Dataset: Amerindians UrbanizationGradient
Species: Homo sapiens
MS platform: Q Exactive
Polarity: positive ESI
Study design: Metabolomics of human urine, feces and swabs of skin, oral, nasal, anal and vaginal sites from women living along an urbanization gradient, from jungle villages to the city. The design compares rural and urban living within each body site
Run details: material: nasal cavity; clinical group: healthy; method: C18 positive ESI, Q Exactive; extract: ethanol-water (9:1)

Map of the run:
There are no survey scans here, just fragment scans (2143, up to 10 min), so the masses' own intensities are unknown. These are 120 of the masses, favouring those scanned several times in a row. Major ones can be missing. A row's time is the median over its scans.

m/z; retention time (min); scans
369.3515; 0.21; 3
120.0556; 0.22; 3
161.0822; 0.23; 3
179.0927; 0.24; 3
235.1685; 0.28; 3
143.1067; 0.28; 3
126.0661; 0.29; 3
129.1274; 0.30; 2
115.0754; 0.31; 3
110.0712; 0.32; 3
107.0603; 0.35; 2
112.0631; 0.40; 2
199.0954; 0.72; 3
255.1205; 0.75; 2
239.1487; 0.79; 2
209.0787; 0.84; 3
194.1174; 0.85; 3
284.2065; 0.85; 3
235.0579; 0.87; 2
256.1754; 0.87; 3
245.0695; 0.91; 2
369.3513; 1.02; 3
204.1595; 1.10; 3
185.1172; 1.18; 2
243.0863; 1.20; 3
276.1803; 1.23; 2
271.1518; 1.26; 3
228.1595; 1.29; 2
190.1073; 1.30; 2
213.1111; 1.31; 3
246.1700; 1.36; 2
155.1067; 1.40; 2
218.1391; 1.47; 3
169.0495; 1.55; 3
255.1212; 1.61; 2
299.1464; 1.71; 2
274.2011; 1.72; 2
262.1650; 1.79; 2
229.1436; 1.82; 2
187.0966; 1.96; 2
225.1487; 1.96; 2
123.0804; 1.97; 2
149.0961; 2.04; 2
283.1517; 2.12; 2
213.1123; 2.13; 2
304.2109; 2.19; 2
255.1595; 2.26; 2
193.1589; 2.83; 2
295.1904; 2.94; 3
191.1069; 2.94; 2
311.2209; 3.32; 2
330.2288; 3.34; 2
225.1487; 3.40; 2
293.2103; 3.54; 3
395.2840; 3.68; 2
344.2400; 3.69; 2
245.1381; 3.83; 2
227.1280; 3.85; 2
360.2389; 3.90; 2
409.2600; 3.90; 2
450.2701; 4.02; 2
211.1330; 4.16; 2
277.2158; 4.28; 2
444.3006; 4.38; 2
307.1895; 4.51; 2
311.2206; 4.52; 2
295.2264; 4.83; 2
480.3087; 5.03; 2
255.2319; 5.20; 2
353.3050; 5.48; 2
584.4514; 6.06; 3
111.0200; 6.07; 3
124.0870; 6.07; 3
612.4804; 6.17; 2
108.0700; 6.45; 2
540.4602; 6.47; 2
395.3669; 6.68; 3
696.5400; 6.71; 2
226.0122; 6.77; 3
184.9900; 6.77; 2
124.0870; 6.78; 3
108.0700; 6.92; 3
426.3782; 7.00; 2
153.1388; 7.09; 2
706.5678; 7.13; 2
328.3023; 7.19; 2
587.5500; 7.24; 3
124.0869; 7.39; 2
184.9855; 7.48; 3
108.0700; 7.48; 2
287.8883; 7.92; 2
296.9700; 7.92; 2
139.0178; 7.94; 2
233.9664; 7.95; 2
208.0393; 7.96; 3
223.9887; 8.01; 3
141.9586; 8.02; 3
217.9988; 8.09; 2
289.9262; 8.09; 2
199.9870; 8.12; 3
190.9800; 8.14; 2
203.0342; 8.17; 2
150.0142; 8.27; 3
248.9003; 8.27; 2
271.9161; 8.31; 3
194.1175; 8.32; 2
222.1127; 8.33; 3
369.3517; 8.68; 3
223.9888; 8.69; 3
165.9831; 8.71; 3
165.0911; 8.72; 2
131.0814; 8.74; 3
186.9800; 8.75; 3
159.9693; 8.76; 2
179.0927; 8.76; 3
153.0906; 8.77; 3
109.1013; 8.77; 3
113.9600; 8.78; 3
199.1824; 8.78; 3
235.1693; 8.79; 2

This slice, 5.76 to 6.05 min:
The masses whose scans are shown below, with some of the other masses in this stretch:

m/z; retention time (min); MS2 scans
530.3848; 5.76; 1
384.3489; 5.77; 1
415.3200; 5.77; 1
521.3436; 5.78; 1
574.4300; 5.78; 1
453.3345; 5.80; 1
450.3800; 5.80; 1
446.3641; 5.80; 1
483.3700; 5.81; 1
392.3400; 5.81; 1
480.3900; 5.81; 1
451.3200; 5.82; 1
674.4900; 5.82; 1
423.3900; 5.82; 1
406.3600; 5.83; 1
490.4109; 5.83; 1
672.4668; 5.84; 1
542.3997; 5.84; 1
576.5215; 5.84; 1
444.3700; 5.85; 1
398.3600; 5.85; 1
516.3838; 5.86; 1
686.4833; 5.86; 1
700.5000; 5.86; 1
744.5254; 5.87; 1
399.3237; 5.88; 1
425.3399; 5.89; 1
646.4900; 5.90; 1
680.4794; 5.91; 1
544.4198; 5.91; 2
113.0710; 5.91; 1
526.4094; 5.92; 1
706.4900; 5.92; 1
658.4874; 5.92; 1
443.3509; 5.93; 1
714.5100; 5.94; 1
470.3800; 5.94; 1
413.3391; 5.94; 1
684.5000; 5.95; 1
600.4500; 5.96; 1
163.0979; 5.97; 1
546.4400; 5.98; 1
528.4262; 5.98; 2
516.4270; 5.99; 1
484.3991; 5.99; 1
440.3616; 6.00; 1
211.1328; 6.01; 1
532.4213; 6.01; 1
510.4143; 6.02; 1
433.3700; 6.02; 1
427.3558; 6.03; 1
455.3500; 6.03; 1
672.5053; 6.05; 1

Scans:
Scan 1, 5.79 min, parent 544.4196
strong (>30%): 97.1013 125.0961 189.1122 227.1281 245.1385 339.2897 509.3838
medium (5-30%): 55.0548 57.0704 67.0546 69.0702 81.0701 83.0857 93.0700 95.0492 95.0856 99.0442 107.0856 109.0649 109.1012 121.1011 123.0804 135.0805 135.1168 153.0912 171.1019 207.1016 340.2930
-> Ion formula probably C30H58NO7+.
Assigned peaks:
  m/z 509.3838 C30H53O6+
  m/z 339.2897 C21H39O3+
  m/z 245.1385 C12H21O5+
  m/z 227.1281 C12H19O4+
  m/z 207.1016 C12H15O3+
  m/z 189.1122 C9H17O4+
  m/z 171.1019 C9H15O3+
  m/z 153.0912 C9H13O2+
  m/z 135.1168 C10H15+
  m/z 135.0805 C9H11O+
  m/z 109.1012 C8H13+
  m/z 109.0649 C7H9O+
  m/z 107.0856 C8H11+
  m/z 99.0442 C5H7O2+
  m/z 97.1013 C7H13+
  m/z 95.0856 C7H11+
  m/z 95.0492 C6H7O+
  m/z 93.0700 C7H9+
  m/z 83.0857 C6H11+
  m/z 81.0701 C6H9+
  m/z 69.0702 C5H9+
  m/z 67.0546 C5H7+
  m/z 57.0704 C4H9+
  m/z 55.0548 C4H7+

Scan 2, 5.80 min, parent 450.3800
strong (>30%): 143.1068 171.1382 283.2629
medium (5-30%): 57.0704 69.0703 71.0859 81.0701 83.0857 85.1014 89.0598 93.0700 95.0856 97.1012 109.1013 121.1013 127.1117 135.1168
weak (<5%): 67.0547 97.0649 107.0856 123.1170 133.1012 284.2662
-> Ion formula probably C24H52NO6+.
Possible structures for C24H48O6 [M+NH4]+ (probability):
  38% 2-[2-[2-(2-decoxyethoxy)ethoxy]ethoxy]ethyl hexanoate, CCCCCCCCCCOCCOCCOCCOCCOC(=O)CCCCC
  62% other
Assigned peaks:
  m/z 171.1382 C10H19O2+
  m/z 143.1068 C8H15O2+
  m/z 135.1168 C10H15+
  m/z 127.1117 C8H15O+
  m/z 123.1170 C9H15+
  m/z 109.1013 C8H13+
  m/z 107.0856 C8H11+
  m/z 97.1012 C7H13+
  m/z 97.0649 C6H9O+
  m/z 95.0856 C7H11+
  m/z 93.0700 C7H9+
  m/z 85.1014 C6H13+
  m/z 83.0857 C6H11+
  m/z 81.0701 C6H9+
  m/z 71.0859 C5H11+
  m/z 69.0703 C5H9+
  m/z 67.0547 C5H7+
  m/z 57.0704 C4H9+

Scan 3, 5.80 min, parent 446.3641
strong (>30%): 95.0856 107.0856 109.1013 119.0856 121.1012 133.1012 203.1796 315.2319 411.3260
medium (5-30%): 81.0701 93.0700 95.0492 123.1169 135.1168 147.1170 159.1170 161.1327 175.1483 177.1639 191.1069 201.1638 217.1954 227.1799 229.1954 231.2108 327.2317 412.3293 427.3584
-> Precursor loses H2O + NH3 to 411.3260. Candidate ion formulas, none certain: C28H48NO3+ 0.74. The first would be C28H47NO3 as [M+H]+. Under C28H48NO3+: assigned ions: 411.3260 C28H43O2+, 315.2319 C21H31O2+, 231.2108 C17H27+, 229.1954 C17H25+, 227.1799 C17H23+, 217.1954 C16H25+, 203.1796 C15H23+, 201.1638 C15H21+, 191.1069 C12H15O2+, 177.1639 C13H21+, 175.1483 C13H19+, 161.1327 C12H17+, 159.1170 C12H15+, 147.1170 C11H15+, 135.1168 C10H15+, 123.1169 C9H15+, 119.0856 C9H11+, 109.1013 C8H13+, 107.0856 C8H11+, 95.0856 C7H11+, 95.0492 C6H7O+, 93.0700 C7H9+, 81.0701 C6H9+.

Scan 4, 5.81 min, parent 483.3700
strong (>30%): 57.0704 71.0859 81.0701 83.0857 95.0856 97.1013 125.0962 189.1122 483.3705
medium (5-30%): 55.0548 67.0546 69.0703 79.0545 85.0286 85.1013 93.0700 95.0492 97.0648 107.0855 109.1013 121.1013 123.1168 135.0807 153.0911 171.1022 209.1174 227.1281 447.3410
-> Ion formula probably C28H51O6+. Possibly formed in the source.
Assigned peaks:
  m/z 483.3705 precursor
  m/z 227.1281 C12H19O4+
  m/z 209.1174 C12H17O3+
  m/z 189.1122 C9H17O4+
  m/z 171.1022 C9H15O3+
  m/z 153.0911 C9H13O2+
  m/z 135.0807 C9H11O+
  m/z 123.1168 C9H15+
  m/z 109.1013 C8H13+
  m/z 107.0855 C8H11+
  m/z 97.1013 C7H13+
  m/z 97.0648 C6H9O+
  m/z 95.0856 C7H11+
  m/z 95.0492 C6H7O+
  m/z 93.0700 C7H9+
  m/z 85.1013 C6H13+
  m/z 85.0286 C4H5O2+
  m/z 83.0857 C6H11+
  m/z 81.0701 C6H9+
  m/z 79.0545 C6H7+
  m/z 71.0859 C5H11+
  m/z 69.0703 C5H9+
  m/z 67.0546 C5H7+
  m/z 57.0704 C4H9+
  m/z 55.0548 C4H7+

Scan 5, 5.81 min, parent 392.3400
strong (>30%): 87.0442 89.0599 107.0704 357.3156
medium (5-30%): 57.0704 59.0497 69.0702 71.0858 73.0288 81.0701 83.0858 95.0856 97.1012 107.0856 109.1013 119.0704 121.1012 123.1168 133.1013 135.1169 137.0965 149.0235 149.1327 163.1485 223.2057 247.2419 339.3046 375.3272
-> By mass alone: 163.1485 C12H19+, 149.1327 C11H17+, 137.0965 C9H13O+, 135.1169 C10H15+, 123.1168 C9H15+, 119.0704 C5H11O3+, 109.1013 C8H13+, 107.0856 C8H11+, 107.0704 C4H11O3+, 97.1012 C7H13+, 95.0856 C7H11+, 89.0599 C4H9O2+, 87.0442 C4H7O2+, 83.0858 C6H11+, 81.0701 C6H9+, 73.0288 C3H5O2+, 71.0858 C5H11+, 69.0702 C5H9+, 59.0497 C3H7O+, 57.0704 C4H9+.

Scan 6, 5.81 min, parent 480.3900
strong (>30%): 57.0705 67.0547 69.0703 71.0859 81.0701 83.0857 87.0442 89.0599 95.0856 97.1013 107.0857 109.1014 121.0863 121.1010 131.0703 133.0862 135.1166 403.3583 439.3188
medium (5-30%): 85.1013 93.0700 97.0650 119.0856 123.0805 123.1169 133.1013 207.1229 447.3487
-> C25H54NO7+; most likely C25H50O7 as [M+NH4]+. No structure assigned. A better scan would help confirm this.
Assigned peaks:
  m/z 207.1229 C9H19O5+
  m/z 135.1166 C10H15+
  m/z 131.0703 C6H11O3+
  m/z 123.1169 C9H15+
  m/z 119.0856 C9H11+
  m/z 109.1014 C8H13+
  m/z 107.0857 C8H11+
  m/z 97.1013 C7H13+
  m/z 97.0650 C6H9O+
  m/z 95.0856 C7H11+
  m/z 93.0700 C7H9+
  m/z 87.0442 C4H7O2+
  m/z 85.1013 C6H13+
  m/z 83.0857 C6H11+
  m/z 81.0701 C6H9+
  m/z 71.0859 C5H11+
  m/z 69.0703 C5H9+
  m/z 67.0547 C5H7+
  m/z 57.0705 C4H9+

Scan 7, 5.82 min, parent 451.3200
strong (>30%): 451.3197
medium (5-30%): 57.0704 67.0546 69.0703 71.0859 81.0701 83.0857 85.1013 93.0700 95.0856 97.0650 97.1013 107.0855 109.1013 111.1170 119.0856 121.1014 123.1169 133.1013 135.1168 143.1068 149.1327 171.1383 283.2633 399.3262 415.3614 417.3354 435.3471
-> Candidate ion formulas, none certain: C30H43O3+ 0.67. Under C30H43O3+: fragment formulas: 283.2633 C18H35O2+, 171.1383 C10H19O2+, 149.1327 C11H17+, 143.1068 C8H15O2+, 135.1168 C10H15+, 123.1169 C9H15+, 119.0856 C9H11+, 111.1170 C8H15+, 109.1013 C8H13+, 107.0855 C8H11+, 97.1013 C7H13+, 97.0650 C6H9O+, 95.0856 C7H11+, 93.0700 C7H9+, 85.1013 C6H13+, 83.0857 C6H11+, 81.0701 C6H9+, 71.0859 C5H11+, 69.0703 C5H9+, 67.0546 C5H7+, 57.0704 C4H9+.

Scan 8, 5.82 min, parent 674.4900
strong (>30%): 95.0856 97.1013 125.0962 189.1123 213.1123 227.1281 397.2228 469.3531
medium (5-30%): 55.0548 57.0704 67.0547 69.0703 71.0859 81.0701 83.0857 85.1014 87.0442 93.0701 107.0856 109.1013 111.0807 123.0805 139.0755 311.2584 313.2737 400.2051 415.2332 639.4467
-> By mass alone: 111.0807 C7H11O+, 109.1013 C8H13+, 107.0856 C8H11+, 97.1013 C7H13+, 95.0856 C7H11+, 93.0701 C7H9+, 87.0442 C4H7O2+, 85.1014 C6H13+, 83.0857 C6H11+, 81.0701 C6H9+, 71.0859 C5H11+, 69.0703 C5H9+, 67.0547 C5H7+, 57.0704 C4H9+, 55.0548 C4H7+.

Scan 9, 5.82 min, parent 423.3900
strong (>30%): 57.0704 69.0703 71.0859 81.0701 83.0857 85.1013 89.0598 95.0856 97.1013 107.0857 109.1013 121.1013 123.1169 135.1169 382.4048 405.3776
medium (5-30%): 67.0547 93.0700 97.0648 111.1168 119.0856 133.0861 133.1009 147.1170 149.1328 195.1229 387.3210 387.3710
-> Precursor loses 2 H2O to 387.3710. By mass alone: 149.1328 C11H17+, 147.1170 C11H15+, 135.1169 C10H15+, 123.1169 C9H15+, 119.0856 C9H11+, 111.1168 C8H15+, 109.1013 C8H13+, 107.0857 C8H11+, 97.1013 C7H13+, 95.0856 C7H11+, 93.0700 C7H9+, 89.0598 C4H9O2+, 85.1013 C6H13+, 83.0857 C6H11+, 81.0701 C6H9+, 71.0859 C5H11+, 69.0703 C5H9+, 67.0547 C5H7+, 57.0704 C4H9+.

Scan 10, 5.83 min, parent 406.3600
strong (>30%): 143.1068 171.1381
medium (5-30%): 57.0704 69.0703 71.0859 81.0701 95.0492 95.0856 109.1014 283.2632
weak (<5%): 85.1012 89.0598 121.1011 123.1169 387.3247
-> By mass alone: 109.1014 C8H13+, 95.0856 C7H11+, 81.0701 C6H9+, 71.0859 C5H11+, 69.0703 C5H9+, 57.0704 C4H9+.

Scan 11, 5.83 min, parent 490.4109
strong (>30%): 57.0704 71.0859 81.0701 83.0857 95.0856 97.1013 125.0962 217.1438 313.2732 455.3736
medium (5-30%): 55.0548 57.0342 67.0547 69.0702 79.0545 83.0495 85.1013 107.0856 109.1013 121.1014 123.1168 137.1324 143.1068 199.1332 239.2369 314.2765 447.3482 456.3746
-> Ion formula probably C27H56NO6+.
Assigned peaks:
  m/z 455.3736 C27H51O5+
  m/z 313.2732 C19H37O3+
  m/z 239.2369 C16H31O+
  m/z 217.1438 C11H21O4+
  m/z 199.1332 C11H19O3+
  m/z 143.1068 C8H15O2+
  m/z 137.1324 C10H17+
  m/z 123.1168 C9H15+
  m/z 109.1013 C8H13+
  m/z 107.0856 C8H11+
  m/z 97.1013 C7H13+
  m/z 95.0856 C7H11+
  m/z 85.1013 C6H13+
  m/z 83.0857 C6H11+
  m/z 83.0495 C5H7O+
  m/z 81.0701 C6H9+
  m/z 79.0545 C6H7+
  m/z 71.0859 C5H11+
  m/z 69.0702 C5H9+
  m/z 67.0547 C5H7+
  m/z 57.0704 C4H9+
  m/z 57.0342 C3H5O+
  m/z 55.0548 C4H7+

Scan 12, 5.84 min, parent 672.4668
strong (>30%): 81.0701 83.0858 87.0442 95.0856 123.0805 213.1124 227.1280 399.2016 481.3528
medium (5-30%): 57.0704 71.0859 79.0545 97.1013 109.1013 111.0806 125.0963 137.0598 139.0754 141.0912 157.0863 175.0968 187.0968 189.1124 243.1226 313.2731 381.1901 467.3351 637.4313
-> Ion formula probably C36H66NO10+.
Assigned peaks:
  m/z 637.4313 C36H61O9+
  m/z 481.3528 C28H49O6+
  m/z 467.3351 C27H47O6+
  m/z 399.2016 C20H31O8+
  m/z 313.2731 C19H37O3+
  m/z 243.1226 C12H19O5+
  m/z 227.1280 C12H19O4+
  m/z 213.1124 C11H17O4+
  m/z 189.1124 C9H17O4+
  m/z 187.0968 C9H15O4+
  m/z 175.0968 C8H15O4+
  m/z 157.0863 C8H13O3+
  m/z 141.0912 C8H13O2+
  m/z 139.0754 C8H11O2+
  m/z 137.0598 C8H9O2+
  m/z 111.0806 C7H11O+
  m/z 109.1013 C8H13+
  m/z 97.1013 C7H13+
  m/z 95.0856 C7H11+
  m/z 87.0442 C4H7O2+
  m/z 83.0858 C6H11+
  m/z 81.0701 C6H9+
  m/z 79.0545 C6H7+
  m/z 71.0859 C5H11+
  m/z 57.0704 C4H9+

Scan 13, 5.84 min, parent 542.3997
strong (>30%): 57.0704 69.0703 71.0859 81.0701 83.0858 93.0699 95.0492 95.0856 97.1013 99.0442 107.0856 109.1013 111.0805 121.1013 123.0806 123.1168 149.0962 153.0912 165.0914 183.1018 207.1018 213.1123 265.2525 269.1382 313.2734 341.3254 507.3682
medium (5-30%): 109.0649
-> By mass alone: 123.1168 C9H15+, 109.1013 C8H13+, 107.0856 C8H11+, 97.1013 C7H13+, 95.0856 C7H11+, 93.0699 C7H9+, 83.0858 C6H11+, 81.0701 C6H9+, 71.0859 C5H11+, 69.0703 C5H9+, 57.0704 C4H9+.

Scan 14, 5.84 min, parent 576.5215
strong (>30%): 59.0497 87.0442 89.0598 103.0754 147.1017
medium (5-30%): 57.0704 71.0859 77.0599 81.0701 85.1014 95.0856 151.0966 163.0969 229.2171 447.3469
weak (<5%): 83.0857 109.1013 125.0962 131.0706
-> Candidate ion formulas, none certain: C33H70NO6+ 0.55. The first would be C33H66O6 as [M+NH4]+. Under C33H70NO6+: fragments: 229.2171 C14H29O2+, 163.0969 C7H15O4+, 151.0966 C6H15O4+, 147.1017 C7H15O3+, 131.0706 C6H11O3+, 109.1013 C8H13+, 103.0754 C5H11O2+, 95.0856 C7H11+, 87.0442 C4H7O2+, 85.1014 C6H13+, 83.0857 C6H11+, 81.0701 C6H9+, 77.0599 C3H9O2+, 71.0859 C5H11+, 59.0497 C3H7O+, 57.0704 C4H9+.

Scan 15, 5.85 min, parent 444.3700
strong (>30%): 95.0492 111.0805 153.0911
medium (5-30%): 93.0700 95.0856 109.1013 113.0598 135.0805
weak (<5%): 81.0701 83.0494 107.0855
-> Ion formula probably C25H50NO5+.
Assigned peaks:
  m/z 153.0911 C9H13O2+
  m/z 135.0805 C9H11O+
  m/z 113.0598 C6H9O2+
  m/z 111.0805 C7H11O+
  m/z 109.1013 C8H13+
  m/z 107.0855 C8H11+
  m/z 95.0856 C7H11+
  m/z 95.0492 C6H7O+
  m/z 93.0700 C7H9+
  m/z 83.0494 C5H7O+
  m/z 81.0701 C6H9+

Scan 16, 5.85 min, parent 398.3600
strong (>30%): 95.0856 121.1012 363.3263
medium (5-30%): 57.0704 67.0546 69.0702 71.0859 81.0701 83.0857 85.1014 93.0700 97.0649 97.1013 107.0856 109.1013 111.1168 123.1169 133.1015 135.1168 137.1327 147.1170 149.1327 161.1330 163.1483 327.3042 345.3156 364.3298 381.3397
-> By mass alone: 163.1483 C12H19+, 161.1330 C12H17+, 149.1327 C11H17+, 147.1170 C11H15+, 137.1327 C10H17+, 135.1168 C10H15+, 123.1169 C9H15+, 111.1168 C8H15+, 109.1013 C8H13+, 107.0856 C8H11+, 97.1013 C7H13+, 95.0856 C7H11+, 93.0700 C7H9+, 85.1014 C6H13+, 83.0857 C6H11+, 81.0701 C6H9+, 71.0859 C5H11+, 69.0702 C5H9+, 67.0546 C5H7+, 57.0704 C4H9+.

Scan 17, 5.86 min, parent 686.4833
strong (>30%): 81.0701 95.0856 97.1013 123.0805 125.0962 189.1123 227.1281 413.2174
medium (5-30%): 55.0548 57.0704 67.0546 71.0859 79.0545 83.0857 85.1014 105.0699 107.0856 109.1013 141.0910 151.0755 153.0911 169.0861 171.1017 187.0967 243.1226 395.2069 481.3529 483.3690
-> Ion formula probably C37H68NO10+.
Assigned peaks:
  m/z 483.3690 C28H51O6+
  m/z 481.3529 C28H49O6+
  m/z 413.2174 C21H33O8+
  m/z 243.1226 C12H19O5+
  m/z 227.1281 C12H19O4+
  m/z 189.1123 C9H17O4+
  m/z 187.0967 C9H15O4+
  m/z 171.1017 C9H15O3+
  m/z 169.0861 C9H13O3+
  m/z 153.0911 C9H13O2+
  m/z 151.0755 C9H11O2+
  m/z 141.0910 C8H13O2+
  m/z 109.1013 C8H13+
  m/z 107.0856 C8H11+
  m/z 105.0699 C8H9+
  m/z 97.1013 C7H13+
  m/z 95.0856 C7H11+
  m/z 85.1014 C6H13+
  m/z 83.0857 C6H11+
  m/z 81.0701 C6H9+
  m/z 79.0545 C6H7+
  m/z 71.0859 C5H11+
  m/z 67.0546 C5H7+
  m/z 57.0704 C4H9+
  m/z 55.0548 C4H7+

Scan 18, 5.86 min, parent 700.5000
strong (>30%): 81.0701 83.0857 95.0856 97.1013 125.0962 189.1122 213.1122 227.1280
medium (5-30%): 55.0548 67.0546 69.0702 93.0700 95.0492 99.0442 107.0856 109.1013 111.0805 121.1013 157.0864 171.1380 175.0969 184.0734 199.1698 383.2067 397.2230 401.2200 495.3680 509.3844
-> Ion formula probably C38H70NO10+.
Assigned peaks:
  m/z 509.3844 C30H53O6+
  m/z 495.3680 C29H51O6+
  m/z 397.2230 C21H33O7+
  m/z 383.2067 C20H31O7+
  m/z 227.1280 C12H19O4+
  m/z 213.1122 C11H17O4+
  m/z 199.1698 C12H23O2+
  m/z 189.1122 C9H17O4+
  m/z 175.0969 C8H15O4+
  m/z 171.1380 C10H19O2+
  m/z 157.0864 C8H13O3+
  m/z 111.0805 C7H11O+
  m/z 109.1013 C8H13+
  m/z 107.0856 C8H11+
  m/z 99.0442 C5H7O2+
  m/z 97.1013 C7H13+
  m/z 95.0856 C7H11+
  m/z 95.0492 C6H7O+
  m/z 93.0700 C7H9+
  m/z 83.0857 C6H11+
  m/z 81.0701 C6H9+
  m/z 69.0702 C5H9+
  m/z 67.0546 C5H7+
  m/z 55.0548 C4H7+

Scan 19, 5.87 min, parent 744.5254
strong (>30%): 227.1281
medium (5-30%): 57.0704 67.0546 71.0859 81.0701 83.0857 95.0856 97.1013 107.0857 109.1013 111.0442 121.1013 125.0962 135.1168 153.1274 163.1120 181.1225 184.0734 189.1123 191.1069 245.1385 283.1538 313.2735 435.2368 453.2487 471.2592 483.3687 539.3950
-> Ion formula probably C40H74NO11+.
Assigned peaks:
  m/z 539.3950 C31H55O7+
  m/z 483.3687 C28H51O6+
  m/z 471.2592 C24H39O9+
  m/z 313.2735 C19H37O3+
  m/z 283.1538 C15H23O5+
  m/z 245.1385 C12H21O5+
  m/z 227.1281 C12H19O4+
  m/z 191.1069 C12H15O2+
  m/z 189.1123 C9H17O4+
  m/z 181.1225 C11H17O2+
  m/z 163.1120 C11H15O+
  m/z 153.1274 C10H17O+
  m/z 135.1168 C10H15+
  m/z 111.0442 C6H7O2+
  m/z 109.1013 C8H13+
  m/z 107.0857 C8H11+
  m/z 97.1013 C7H13+
  m/z 95.0856 C7H11+
  m/z 83.0857 C6H11+
  m/z 81.0701 C6H9+
  m/z 71.0859 C5H11+
  m/z 67.0546 C5H7+
  m/z 57.0704 C4H9+

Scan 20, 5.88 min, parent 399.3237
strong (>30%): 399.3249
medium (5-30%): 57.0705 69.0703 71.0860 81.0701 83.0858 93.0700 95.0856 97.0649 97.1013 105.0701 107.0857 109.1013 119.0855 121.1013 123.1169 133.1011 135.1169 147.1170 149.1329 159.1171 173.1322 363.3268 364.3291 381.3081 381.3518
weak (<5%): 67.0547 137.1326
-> Ion formula probably C27H43O2+. A better scan would help confirm this.
Assigned peaks:
  m/z 399.3249 precursor
  m/z 173.1322 C13H17+
  m/z 159.1171 C12H15+
  m/z 149.1329 C11H17+
  m/z 147.1170 C11H15+
  m/z 137.1326 C10H17+
  m/z 135.1169 C10H15+
  m/z 123.1169 C9H15+
  m/z 119.0855 C9H11+
  m/z 109.1013 C8H13+
  m/z 107.0857 C8H11+
  m/z 105.0701 C8H9+
  m/z 97.1013 C7H13+
  m/z 97.0649 C6H9O+
  m/z 95.0856 C7H11+
  m/z 93.0700 C7H9+
  m/z 83.0858 C6H11+
  m/z 81.0701 C6H9+
  m/z 71.0860 C5H11+
  m/z 69.0703 C5H9+
  m/z 67.0547 C5H7+
  m/z 57.0705 C4H9+

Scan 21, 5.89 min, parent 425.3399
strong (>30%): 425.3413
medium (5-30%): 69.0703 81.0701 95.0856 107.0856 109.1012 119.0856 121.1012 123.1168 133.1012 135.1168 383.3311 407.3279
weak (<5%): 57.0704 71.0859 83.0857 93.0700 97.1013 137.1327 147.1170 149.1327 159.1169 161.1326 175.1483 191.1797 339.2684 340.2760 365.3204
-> Composition C29H45O2+; not identified further. A better scan would help confirm this.
Assigned peaks:
  m/z 425.3413 precursor
  m/z 383.3311 C27H43O+
  m/z 365.3204 C27H41+
  m/z 340.2760 C24H36O+•
  m/z 339.2684 C24H35O+
  m/z 191.1797 C14H23+
  m/z 175.1483 C13H19+
  m/z 161.1326 C12H17+
  m/z 159.1169 C12H15+
  m/z 149.1327 C11H17+
  m/z 147.1170 C11H15+
  m/z 137.1327 C10H17+
  m/z 135.1168 C10H15+
  m/z 123.1168 C9H15+
  m/z 119.0856 C9H11+
  m/z 109.1012 C8H13+
  m/z 107.0856 C8H11+
  m/z 97.1013 C7H13+
  m/z 95.0856 C7H11+
  m/z 93.0700 C7H9+
  m/z 83.0857 C6H11+
  m/z 81.0701 C6H9+
  m/z 71.0859 C5H11+
  m/z 69.0703 C5H9+
  m/z 57.0704 C4H9+

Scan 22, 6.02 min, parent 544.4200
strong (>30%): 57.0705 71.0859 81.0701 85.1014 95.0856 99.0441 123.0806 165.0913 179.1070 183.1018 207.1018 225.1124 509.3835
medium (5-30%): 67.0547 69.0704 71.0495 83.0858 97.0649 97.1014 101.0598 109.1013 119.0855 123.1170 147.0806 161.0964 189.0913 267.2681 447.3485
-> C30H58NO7+; most likely C30H54O7 as [M+NH4]+. No structure assigned.
Assigned peaks:
  m/z 509.3835 C30H53O6+
  m/z 447.3485 C28H47O4+
  m/z 267.2681 C18H35O+
  m/z 225.1124 C12H17O4+
  m/z 207.1018 C12H15O3+
  m/z 189.0913 C12H13O2+
  m/z 183.1018 C10H15O3+
  m/z 179.1070 C11H15O2+
  m/z 165.0913 C10H13O2+
  m/z 161.0964 C11H13O+
  m/z 147.0806 C10H11O+
  m/z 123.1170 C9H15+
  m/z 119.0855 C9H11+
  m/z 109.1013 C8H13+
  m/z 101.0598 C5H9O2+
  m/z 99.0441 C5H7O2+
  m/z 97.1014 C7H13+
  m/z 97.0649 C6H9O+
  m/z 95.0856 C7H11+
  m/z 85.1014 C6H13+
  m/z 83.0858 C6H11+
  m/z 81.0701 C6H9+
  m/z 71.0859 C5H11+
  m/z 71.0495 C4H7O+
  m/z 69.0704 C5H9+
  m/z 67.0547 C5H7+
  m/z 57.0705 C4H9+

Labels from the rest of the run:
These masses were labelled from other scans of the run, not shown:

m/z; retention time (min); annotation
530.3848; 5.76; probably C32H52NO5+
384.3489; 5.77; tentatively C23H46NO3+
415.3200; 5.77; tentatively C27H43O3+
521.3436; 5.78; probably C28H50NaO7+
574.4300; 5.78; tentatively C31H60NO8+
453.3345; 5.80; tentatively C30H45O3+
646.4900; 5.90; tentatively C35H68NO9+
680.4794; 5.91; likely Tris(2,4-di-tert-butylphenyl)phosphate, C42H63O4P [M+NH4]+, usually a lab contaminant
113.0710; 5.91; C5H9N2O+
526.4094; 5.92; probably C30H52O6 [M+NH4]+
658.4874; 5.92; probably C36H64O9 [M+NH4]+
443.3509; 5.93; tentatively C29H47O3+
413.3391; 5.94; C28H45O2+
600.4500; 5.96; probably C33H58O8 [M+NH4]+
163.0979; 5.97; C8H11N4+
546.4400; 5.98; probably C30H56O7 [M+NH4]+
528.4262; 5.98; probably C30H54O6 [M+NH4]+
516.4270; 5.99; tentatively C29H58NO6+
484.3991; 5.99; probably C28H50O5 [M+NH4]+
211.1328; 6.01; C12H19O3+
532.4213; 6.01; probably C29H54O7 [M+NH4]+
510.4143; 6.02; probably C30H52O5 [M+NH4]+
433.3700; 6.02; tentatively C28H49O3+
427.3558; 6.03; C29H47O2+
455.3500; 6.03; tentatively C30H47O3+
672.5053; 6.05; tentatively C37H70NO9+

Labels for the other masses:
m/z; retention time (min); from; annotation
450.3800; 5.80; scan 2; tentatively C24H52NO6+
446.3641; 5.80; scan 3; not assigned
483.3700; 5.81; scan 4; tentatively C28H51O6+
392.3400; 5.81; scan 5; not assigned
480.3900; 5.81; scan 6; probably C25H50O7 [M+NH4]+
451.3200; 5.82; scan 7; not assigned
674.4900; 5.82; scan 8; not assigned
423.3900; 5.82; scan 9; not assigned
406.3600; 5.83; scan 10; not assigned
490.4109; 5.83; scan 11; tentatively C27H56NO6+
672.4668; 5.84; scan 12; tentatively C36H66NO10+
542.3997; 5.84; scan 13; not assigned
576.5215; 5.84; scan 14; not assigned
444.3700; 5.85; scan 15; tentatively C25H50NO5+
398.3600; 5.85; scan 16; not assigned
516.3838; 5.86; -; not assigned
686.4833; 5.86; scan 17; tentatively C37H68NO10+
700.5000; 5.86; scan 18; tentatively C38H70NO10+
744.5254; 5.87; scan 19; tentatively C40H74NO11+
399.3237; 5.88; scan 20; tentatively C27H43O2+
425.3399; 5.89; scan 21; probably C29H45O2+
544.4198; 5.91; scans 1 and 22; probably C30H54O7 [M+NH4]+
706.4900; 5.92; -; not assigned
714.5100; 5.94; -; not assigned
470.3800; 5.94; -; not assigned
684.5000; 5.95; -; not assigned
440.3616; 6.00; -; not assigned